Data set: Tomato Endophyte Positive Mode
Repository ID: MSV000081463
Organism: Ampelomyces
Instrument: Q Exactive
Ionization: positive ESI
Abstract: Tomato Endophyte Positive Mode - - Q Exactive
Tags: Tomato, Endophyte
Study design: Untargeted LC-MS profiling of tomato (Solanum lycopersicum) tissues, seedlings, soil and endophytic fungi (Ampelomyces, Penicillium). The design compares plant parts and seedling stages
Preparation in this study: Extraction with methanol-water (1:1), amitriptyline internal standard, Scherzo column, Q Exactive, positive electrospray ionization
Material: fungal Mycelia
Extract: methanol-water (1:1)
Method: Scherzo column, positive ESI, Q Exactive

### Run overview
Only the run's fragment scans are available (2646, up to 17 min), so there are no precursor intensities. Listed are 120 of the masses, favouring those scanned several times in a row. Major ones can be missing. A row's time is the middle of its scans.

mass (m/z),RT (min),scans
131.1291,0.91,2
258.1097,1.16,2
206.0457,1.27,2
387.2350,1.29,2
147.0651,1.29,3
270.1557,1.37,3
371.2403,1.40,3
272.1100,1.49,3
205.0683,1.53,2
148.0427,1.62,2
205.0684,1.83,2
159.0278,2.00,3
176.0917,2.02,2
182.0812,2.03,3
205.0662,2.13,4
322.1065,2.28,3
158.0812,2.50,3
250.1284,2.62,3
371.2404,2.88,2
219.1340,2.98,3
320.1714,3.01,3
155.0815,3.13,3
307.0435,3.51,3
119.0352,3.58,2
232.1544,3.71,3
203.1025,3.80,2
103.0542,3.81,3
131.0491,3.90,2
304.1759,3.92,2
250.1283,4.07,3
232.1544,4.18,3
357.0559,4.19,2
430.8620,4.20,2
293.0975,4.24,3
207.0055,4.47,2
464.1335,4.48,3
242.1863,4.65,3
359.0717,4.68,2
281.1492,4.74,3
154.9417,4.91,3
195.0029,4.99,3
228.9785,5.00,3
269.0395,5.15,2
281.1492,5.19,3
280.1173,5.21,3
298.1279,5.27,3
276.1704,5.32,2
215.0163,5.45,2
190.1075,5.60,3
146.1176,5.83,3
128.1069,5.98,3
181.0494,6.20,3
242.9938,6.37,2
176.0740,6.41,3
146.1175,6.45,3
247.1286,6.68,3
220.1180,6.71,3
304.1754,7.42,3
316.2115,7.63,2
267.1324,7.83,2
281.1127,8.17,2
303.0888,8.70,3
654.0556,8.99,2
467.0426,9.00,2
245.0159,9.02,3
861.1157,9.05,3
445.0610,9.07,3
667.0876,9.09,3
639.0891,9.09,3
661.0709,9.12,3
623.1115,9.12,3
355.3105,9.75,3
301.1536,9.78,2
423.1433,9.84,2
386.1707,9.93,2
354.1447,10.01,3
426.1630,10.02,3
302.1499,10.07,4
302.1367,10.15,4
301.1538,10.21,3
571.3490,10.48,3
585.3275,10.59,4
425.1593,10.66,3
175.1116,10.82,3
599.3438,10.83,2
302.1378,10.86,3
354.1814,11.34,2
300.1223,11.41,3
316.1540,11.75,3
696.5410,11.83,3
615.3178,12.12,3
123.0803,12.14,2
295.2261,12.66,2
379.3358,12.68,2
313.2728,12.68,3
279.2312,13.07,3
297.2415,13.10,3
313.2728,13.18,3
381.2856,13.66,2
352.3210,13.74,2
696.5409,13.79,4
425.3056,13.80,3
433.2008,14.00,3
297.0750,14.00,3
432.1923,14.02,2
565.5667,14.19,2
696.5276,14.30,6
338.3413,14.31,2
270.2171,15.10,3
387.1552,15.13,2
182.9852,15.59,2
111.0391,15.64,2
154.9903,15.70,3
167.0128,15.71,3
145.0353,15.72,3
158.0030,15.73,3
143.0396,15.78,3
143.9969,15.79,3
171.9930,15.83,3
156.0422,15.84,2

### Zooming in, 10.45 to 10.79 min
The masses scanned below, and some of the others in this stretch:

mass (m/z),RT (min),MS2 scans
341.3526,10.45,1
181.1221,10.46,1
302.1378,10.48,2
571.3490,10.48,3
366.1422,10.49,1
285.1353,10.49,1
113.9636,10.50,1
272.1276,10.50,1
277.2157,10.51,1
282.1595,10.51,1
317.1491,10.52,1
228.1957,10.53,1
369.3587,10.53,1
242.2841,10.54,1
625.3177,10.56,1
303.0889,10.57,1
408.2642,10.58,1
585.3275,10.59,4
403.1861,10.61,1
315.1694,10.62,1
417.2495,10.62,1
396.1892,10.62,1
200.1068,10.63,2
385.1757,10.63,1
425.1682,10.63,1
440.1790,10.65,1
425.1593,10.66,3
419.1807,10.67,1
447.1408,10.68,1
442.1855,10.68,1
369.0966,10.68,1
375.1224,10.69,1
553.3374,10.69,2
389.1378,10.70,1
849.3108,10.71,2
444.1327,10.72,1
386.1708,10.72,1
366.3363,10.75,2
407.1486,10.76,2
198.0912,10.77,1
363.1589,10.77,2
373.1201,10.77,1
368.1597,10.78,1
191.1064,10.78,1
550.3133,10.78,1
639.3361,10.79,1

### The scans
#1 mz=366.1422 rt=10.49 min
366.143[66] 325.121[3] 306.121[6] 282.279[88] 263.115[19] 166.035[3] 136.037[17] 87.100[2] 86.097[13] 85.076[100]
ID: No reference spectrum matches. No confident formula. Low-mass fragments fit 86.097 C5H12N+, 85.076 C4H9N2+.

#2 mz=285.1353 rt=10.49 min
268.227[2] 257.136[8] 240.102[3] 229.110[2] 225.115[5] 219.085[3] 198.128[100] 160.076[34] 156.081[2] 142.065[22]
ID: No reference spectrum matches. Tentative formulas, best first: C14H22ClN2O2+, score 0.13; C15H17N4O2+, score 0.09. Low-mass fragments fit 142.065 C10H8N+.

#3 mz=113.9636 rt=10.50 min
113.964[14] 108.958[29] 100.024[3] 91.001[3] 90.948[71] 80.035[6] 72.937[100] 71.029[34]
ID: Probably not a sample metabolite as such: iron adduct ion, FeC2H4NO+.

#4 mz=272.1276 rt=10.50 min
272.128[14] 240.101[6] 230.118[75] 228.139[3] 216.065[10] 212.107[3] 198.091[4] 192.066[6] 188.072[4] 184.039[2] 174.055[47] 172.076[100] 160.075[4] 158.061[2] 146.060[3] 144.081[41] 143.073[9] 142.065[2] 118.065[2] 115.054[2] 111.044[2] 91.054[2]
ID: Tentative composition C16H18NO3+.
Peaks:
  144.081: C10H10N+
  160.075: C10H10NO+
  172.076: C11H10NO+
  174.055: C10H8NO2+ (C6H10O lost)
  192.066: C10H10NO3+ (C6H8 lost)
  216.065: C12H10NO3+ (C4H8 lost)
  230.118: C14H16NO2+ (C2H2O lost)
  240.101: C15H14NO2+ (CH4O lost)
  272.128: C16H18NO3+ precursor

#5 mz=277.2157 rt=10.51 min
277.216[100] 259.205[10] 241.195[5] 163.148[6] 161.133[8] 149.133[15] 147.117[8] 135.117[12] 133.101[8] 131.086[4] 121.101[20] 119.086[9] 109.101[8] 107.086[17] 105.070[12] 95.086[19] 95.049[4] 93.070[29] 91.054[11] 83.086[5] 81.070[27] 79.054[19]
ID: Ion formula C18H29O2+; adduct and structure open.
Peaks:
  79.054: C6H7+
  81.070: C6H9+
  83.086: C6H11+
  91.054: C7H7+
  93.070: C7H9+
  95.049: C6H7O+
  95.086: C7H11+
  105.070: C8H9+
  107.086: C8H11+
  109.101: C8H13+
  119.086: C9H11+
  121.101: C9H13+
  131.086: C10H11+
  133.101: C10H13+
  135.117: C10H15+
  147.117: C11H15+
  149.133: C11H17+
  161.133: C12H17+
  163.148: C12H19+
  241.195: C18H25+ (2 H2O lost)
  259.205: C18H27O+ (H2O lost)
  277.216: C18H29O2+ precursor

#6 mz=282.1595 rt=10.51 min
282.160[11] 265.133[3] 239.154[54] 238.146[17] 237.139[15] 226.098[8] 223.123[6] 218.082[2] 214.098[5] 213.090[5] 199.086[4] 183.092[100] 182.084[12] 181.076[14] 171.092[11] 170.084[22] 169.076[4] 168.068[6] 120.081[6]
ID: C17H20N3O+; most likely C17H19N3O as [M+H]+. No structure assigned.
Peaks:
  120.081: C8H10N+
  170.084: C11H10N2+•
  171.092: C11H11N2+
  181.076: C12H9N2+
  182.084: C12H10N2+•
  183.092: C12H11N2+ (C5H9NO lost)
  199.086: C12H11N2O+ (C5H9N lost)
  214.098: C12H12N3O+ (C5H8 lost)
  223.123: C15H15N2+ (C2H5NO lost)
  226.098: C13H12N3O+ (C4H8 lost)
  237.139: C16H17N2+ (CH3NO lost)
  238.146: C16H18N2+•
  239.154: C16H19N2+ (HNCO lost)
  282.160: C17H20N3O+ precursor
Candidates for C17H19N3O [M+H]+, with the chance of each:
  15% CC12CCC(C(N)=O)(c3nc4ccccc4nc31)C2(C)C
  5% CC1(C)CCc2c(-c3ccc4c(c3)CNC4=O)n[nH]c2C1
  80% none of these

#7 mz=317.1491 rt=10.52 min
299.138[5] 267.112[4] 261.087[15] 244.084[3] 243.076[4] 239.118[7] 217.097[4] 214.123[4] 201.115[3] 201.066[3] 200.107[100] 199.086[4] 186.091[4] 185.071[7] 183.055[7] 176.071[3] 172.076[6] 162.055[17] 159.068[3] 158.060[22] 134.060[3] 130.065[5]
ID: C17H21N2O4+; most likely C17H20N2O4 as [M+H]+. No structure assigned.
Peaks:
  130.065: C9H8N+
  158.060: C10H8NO+
  162.055: C9H8NO2+
  172.076: C11H10NO+
  183.055: C11H7N2O+
  185.071: C11H9N2O+
  199.086: C12H11N2O+
  200.107: C13H14NO+
  217.097: C12H13N2O2+
  239.118: C15H15N2O+ (C2H6O3 lost)
  261.087: C13H13N2O4+ (C4H8 lost)
  299.138: C17H19N2O3+ (H2O lost)

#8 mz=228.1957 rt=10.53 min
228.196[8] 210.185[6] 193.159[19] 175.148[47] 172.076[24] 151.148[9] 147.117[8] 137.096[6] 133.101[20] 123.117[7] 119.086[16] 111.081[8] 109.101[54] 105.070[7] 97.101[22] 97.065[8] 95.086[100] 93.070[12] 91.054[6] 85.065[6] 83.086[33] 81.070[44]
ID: Ion formula C13H26NO2+; adduct and structure open.
Peaks:
  81.070: C6H9+
  83.086: C6H11+
  85.065: C5H9O+
  91.054: C7H7+
  93.070: C7H9+
  95.086: C7H11+
  97.065: C6H9O+
  97.101: C7H13+
  105.070: C8H9+
  109.101: C8H13+
  111.081: C7H11O+
  119.086: C9H11+
  123.117: C9H15+
  133.101: C10H13+
  147.117: C11H15+
  151.148: C11H19+ (C2H7NO2 lost)
  175.148: C13H19+ (2 H2O + NH3 lost)
  193.159: C13H21O+ (H2O + NH3 lost)
  210.185: C13H24NO+ (H2O lost)
  228.196: C13H26NO2+ precursor

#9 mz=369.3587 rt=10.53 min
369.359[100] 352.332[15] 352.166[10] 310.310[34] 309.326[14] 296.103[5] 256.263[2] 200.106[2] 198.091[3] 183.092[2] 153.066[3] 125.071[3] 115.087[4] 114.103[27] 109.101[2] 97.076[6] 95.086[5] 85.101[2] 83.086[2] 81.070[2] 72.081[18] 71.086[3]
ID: C21H45N4O+; most likely C21H44N4O as [M+H]+. No structure assigned. Class: Carboximidic acids and derivatives.
Peaks:
  71.086: C5H11+
  72.081: C4H10N+
  81.070: C6H9+
  83.086: C6H11+
  85.101: C6H13+
  95.086: C7H11+
  97.076: C5H9N2+
  109.101: C8H13+
  114.103: C5H12N3+
  115.087: C5H11N2O+
  125.071: C6H9N2O+
  256.263: C16H34NO+
  309.326: C20H41N2+ (CH4N2O lost)
  310.310: C20H40NO+ (CH5N3 lost)
  352.332: C21H42N3O+ (NH3 lost)
  369.359: C21H45N4O+ precursor

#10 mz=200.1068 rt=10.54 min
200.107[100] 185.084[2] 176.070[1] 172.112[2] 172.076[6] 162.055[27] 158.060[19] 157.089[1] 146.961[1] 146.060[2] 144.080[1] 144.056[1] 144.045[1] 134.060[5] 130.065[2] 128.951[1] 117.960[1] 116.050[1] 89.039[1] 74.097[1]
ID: Ion formula C13H14NO+; adduct and structure open.
Peaks:
  130.065: C9H8N+ (C4H6O lost)
  134.060: C8H8NO+ (C5H6 lost)
  146.060: C9H8NO+ (C4H6 lost)
  158.060: C10H8NO+ (C3H6 lost)
  172.076: C11H10NO+ (C2H4 lost)
  172.112: C12H14N+ (CO lost)
  200.107: C13H14NO+ precursor

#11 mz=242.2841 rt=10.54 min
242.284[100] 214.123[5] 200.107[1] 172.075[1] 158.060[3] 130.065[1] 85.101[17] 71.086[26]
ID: Ion formula C16H36N+; adduct and structure open. Class: Organonitrogen compounds.
Peaks:
  71.086: C5H11+
  85.101: C6H13+
  242.284: C16H36N+ precursor

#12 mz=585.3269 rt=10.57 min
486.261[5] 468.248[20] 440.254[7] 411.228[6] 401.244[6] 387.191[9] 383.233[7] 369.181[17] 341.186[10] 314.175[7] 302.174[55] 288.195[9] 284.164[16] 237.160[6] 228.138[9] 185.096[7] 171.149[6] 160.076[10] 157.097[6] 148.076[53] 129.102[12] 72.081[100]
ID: C31H45N4O7+; most likely C31H44N4O7 as [M+H]+. No structure assigned.
Peaks:
  72.081: C4H10N+
  129.102: C6H13N2O+
  148.076: C9H10NO+
  157.097: C7H13N2O2+
  160.076: C10H10NO+
  171.149: C9H19N2O+
  185.096: C13H13O+
  228.138: C15H18NO+
  237.160: C13H21N2O2+
  284.164: C18H22NO2+
  288.195: C18H26NO2+
  302.174: C18H24NO3+
  314.175: C19H24NO3+
  341.186: C20H25N2O3+
  369.181: C21H25N2O4+
  383.233: C23H31N2O3+
  387.191: C21H27N2O5+
  401.244: C23H33N2O4+
  411.228: C24H31N2O4+
  440.254: C25H34N3O4+
  468.248: C26H34N3O5+
  486.261: C26H36N3O6+ (C5H9NO lost)

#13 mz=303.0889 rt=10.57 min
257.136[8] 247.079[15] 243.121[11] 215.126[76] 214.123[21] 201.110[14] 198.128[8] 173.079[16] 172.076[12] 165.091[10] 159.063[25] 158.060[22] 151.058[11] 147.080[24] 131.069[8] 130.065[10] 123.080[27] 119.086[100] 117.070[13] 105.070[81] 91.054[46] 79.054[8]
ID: Tentative composition C17H16KN2O+. Another ion of the same compound would help confirm this.
Peaks:
  79.054: C6H7+
  91.054: C7H7+
  105.070: C8H9+
  117.070: C9H9+
  119.086: C9H11+
  123.080: C8H11O+
  130.065: C9H8N+
  147.080: C10H11O+
  158.060: C10H8NO+
  172.076: C11H10NO+

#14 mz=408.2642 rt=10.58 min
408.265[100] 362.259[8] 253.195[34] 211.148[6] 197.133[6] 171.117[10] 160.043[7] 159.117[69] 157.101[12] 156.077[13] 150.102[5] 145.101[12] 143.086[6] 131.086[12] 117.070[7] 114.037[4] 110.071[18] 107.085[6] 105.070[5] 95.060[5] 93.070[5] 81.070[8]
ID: Level 4: C25H33N3O2 | [M+H]+.
Peaks:
  81.070: C6H9+
  93.070: C7H9+
  95.060: C5H7N2+
  105.070: C8H9+
  107.085: C8H11+
  110.071: C5H8N3+
  117.070: C9H9+
  131.086: C10H11+
  143.086: C11H11+
  145.101: C11H13+
  150.102: C8H12N3+
  156.077: C6H10N3O2+
  157.101: C12H13+
  159.117: C12H15+
  171.117: C13H15+
  197.133: C15H17+
  211.148: C16H19+
  253.195: C19H25+
  362.259: C24H32N3+ (CH2O2 lost)
  408.265: C25H34N3O2+ precursor

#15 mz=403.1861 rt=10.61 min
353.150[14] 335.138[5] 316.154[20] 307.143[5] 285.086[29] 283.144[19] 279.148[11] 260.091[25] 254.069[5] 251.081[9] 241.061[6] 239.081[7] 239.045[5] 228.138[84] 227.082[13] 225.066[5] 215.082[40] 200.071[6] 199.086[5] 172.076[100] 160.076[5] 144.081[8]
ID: Tentative composition C21H27N2O6+.
Peaks:
  144.081: C10H10N+
  160.076: C10H10NO+
  172.076: C11H10NO+
  199.086: C12H11N2O+
  200.071: C12H10NO2+
  215.082: C12H11N2O2+
  225.066: C13H9N2O2+
  227.082: C13H11N2O2+
  228.138: C15H18NO+
  239.081: C14H11N2O2+
  241.061: C13H9N2O3+
  260.091: C14H14NO4+
  279.148: C18H19N2O+
  283.144: C17H19N2O2+
  285.086: C15H13N2O4+
  307.143: C19H19N2O2+
  316.154: C18H22NO4+ (C3H5NO2 lost)
  335.138: C20H19N2O3+
  353.150: C20H21N2O4+

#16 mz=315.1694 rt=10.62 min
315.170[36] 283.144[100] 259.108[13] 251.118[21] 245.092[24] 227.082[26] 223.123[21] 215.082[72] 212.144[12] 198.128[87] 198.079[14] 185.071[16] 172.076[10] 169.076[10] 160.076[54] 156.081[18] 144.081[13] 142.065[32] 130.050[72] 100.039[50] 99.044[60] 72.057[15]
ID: Tentative composition C18H23N2O3+.
Peaks:
  99.044: C5H7O2+
  100.039: C4H6NO2+
  130.050: C5H8NO3+
  142.065: C10H8N+
  144.081: C10H10N+
  156.081: C11H10N+
  160.076: C10H10NO+
  169.076: C11H9N2+
  172.076: C11H10NO+
  185.071: C11H9N2O+
  198.079: C12H10N2O+•
  198.128: C14H16N+
  212.144: C15H18N+
  215.082: C12H11N2O2+
  223.123: C15H15N2+ (C3H8O3 lost)
  227.082: C13H11N2O2+ (C5H12O lost)
  245.092: C13H13N2O3+ (C5H10 lost)
  251.118: C16H15N2O+
  259.108: C14H15N2O3+ (C4H8 lost)
  283.144: C17H19N2O2+ (CH4O lost)
  315.170: C18H23N2O3+ precursor

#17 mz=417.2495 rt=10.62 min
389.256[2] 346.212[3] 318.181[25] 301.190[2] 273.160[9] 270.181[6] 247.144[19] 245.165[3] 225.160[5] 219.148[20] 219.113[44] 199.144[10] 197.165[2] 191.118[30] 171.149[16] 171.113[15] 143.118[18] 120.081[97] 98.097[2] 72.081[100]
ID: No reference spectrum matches. Tentative formulas, best first: C22H33N4O4+, score 0.36. Low-mass fragments fit 171.149 C9H19N2O+, 171.113 C8H15N2O2+, 143.118 C7H15N2O+, 120.081 C8H10N+, 72.081 C4H10N+.

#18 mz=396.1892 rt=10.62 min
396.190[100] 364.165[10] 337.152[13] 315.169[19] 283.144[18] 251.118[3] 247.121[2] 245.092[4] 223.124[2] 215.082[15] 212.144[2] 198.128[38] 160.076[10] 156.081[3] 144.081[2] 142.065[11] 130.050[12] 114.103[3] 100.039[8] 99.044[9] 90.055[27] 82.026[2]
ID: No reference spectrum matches. Tentative formulas, best first: C20H27N3NaO4+, score 0.09. Low-mass fragments fit 156.081 C11H10N+, 144.081 C10H10N+, 142.065 C10H8N+, 130.050 C5H8NO3+, 114.103 C5H12N3+, 100.039 C4H6NO2+, 99.044 C5H7O2+, 90.055 C3H8NO2+.

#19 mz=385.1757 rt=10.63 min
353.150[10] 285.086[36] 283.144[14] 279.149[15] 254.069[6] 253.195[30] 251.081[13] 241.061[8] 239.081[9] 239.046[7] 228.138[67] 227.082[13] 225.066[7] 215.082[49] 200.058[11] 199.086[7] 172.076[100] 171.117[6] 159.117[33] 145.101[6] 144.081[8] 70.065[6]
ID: C21H25N2O5+; most likely C21H24N2O5 as [M+H]+. No structure assigned.
Peaks:
  70.065: C4H8N+
  144.081: C10H10N+
  145.101: C11H13+
  159.117: C12H15+
  171.117: C13H15+
  172.076: C11H10NO+
  199.086: C12H11N2O+
  200.058: C11H8N2O2+•
  215.082: C12H11N2O2+
  225.066: C13H9N2O2+
  227.082: C13H11N2O2+
  228.138: C15H18NO+
  239.046: C13H7N2O3+
  239.081: C14H11N2O2+
  241.061: C13H9N2O3+
  251.081: C15H11N2O2+
  253.195: C19H25+
  279.149: C18H19N2O+
  283.144: C17H19N2O2+
  285.086: C15H13N2O4+
  353.150: C20H21N2O4+ (CH4O lost)

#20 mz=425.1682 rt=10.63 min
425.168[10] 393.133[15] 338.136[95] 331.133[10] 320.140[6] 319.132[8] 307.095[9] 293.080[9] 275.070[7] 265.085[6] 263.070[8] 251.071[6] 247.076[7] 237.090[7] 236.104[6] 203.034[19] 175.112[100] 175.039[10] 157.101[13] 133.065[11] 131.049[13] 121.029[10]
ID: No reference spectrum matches. Tentative formulas, best first: C15H29N4O8S+, score 0.08. Low-mass fragments fit 157.101 C12H13+.

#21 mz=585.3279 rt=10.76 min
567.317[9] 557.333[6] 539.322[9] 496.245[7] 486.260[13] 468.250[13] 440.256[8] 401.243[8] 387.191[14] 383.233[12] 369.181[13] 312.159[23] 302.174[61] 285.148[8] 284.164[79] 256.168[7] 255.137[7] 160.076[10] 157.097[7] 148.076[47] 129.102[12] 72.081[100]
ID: C31H45N4O7+; most likely C31H44N4O7 as [M+H]+. No structure assigned.
Peaks:
  72.081: C4H10N+
  129.102: C6H13N2O+
  148.076: C9H10NO+
  157.097: C7H13N2O2+
  160.076: C10H10NO+
  255.137: C17H19O2+
  284.164: C18H22NO2+
  285.148: C18H21O3+
  302.174: C18H24NO3+
  312.159: C19H22NO3+
  369.181: C21H25N2O4+
  383.233: C23H31N2O3+
  387.191: C21H27N2O5+
  401.243: C23H33N2O4+
  440.256: C25H34N3O4+
  468.250: C26H34N3O5+
  486.260: C26H36N3O6+ (C5H9NO lost)
  496.245: C27H34N3O6+ (C4H11NO lost)
  539.322: C30H43N4O5+ (CH2O2 lost)
  557.333: C30H45N4O6+ (CO lost)
  567.317: C31H43N4O6+ (H2O lost)

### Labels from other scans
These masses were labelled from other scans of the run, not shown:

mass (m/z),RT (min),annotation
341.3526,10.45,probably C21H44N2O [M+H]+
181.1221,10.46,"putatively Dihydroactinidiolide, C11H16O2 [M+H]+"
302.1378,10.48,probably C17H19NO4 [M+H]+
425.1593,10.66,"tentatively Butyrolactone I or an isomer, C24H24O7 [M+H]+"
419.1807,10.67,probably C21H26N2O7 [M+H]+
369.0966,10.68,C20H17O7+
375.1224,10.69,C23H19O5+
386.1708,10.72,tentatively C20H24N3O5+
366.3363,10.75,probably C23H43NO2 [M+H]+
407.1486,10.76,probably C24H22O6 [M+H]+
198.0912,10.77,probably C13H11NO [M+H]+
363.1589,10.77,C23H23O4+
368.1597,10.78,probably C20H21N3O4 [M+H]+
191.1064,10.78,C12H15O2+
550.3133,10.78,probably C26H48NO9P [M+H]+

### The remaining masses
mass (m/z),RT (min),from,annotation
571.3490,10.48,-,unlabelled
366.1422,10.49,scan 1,unlabelled
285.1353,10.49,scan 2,unlabelled
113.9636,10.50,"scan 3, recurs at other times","probably an iron adduct ion (perhaps background, or a peak's tail)"
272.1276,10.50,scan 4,tentatively C16H18NO3+
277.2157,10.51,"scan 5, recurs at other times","C18H29O2+ (perhaps background, or a peak's tail)"
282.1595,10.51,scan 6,probably C17H19N3O [M+H]+
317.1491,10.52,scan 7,probably C17H20N2O4 [M+H]+
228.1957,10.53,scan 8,C13H26NO2+
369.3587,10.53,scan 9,probably C21H44N4O [M+H]+
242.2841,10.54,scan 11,C16H36N+
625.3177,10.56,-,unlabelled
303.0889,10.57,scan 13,tentatively C17H16KN2O+
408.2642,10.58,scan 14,probably C25H33N3O2 [M+H]+
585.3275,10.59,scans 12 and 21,probably C31H44N4O7 [M+H]+
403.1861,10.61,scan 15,tentatively C21H27N2O6+
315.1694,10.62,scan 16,tentatively C18H23N2O3+
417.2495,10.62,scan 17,unlabelled
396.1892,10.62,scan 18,unlabelled
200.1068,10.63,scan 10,C13H14NO+
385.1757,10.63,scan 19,probably C21H24N2O5 [M+H]+
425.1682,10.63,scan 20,unlabelled
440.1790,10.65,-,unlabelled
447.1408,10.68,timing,probably [M+Na]+ of the molecule that gives 425.1593 (tentatively Butyrolactone I or an isomer)
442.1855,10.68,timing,probably [M+NH4]+ of the molecule that gives 425.1593 (tentatively Butyrolactone I or an isomer)
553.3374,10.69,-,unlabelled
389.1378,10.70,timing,probably [M+H-H2O]+ of the molecule that gives 407.1486 (C24H22O6)
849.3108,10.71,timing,probably [2M+H]+ of the molecule that gives 425.1593 (tentatively Butyrolactone I or an isomer)
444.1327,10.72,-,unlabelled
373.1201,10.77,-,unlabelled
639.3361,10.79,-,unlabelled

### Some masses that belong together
- At 10.66 min, 4 masses probably come from one molecule, tentatively Butyrolactone I or an isomer (C24H24O7): 425.1593 [M+H]+, 447.1408 [M+Na]+, 442.1855 [M+NH4]+ and 849.3108 [2M+H]+.
- At 10.76 min, 2 masses probably come from one molecule, C24H22O6: 407.1486 [M+H]+ and 389.1378 [M+H-H2O]+.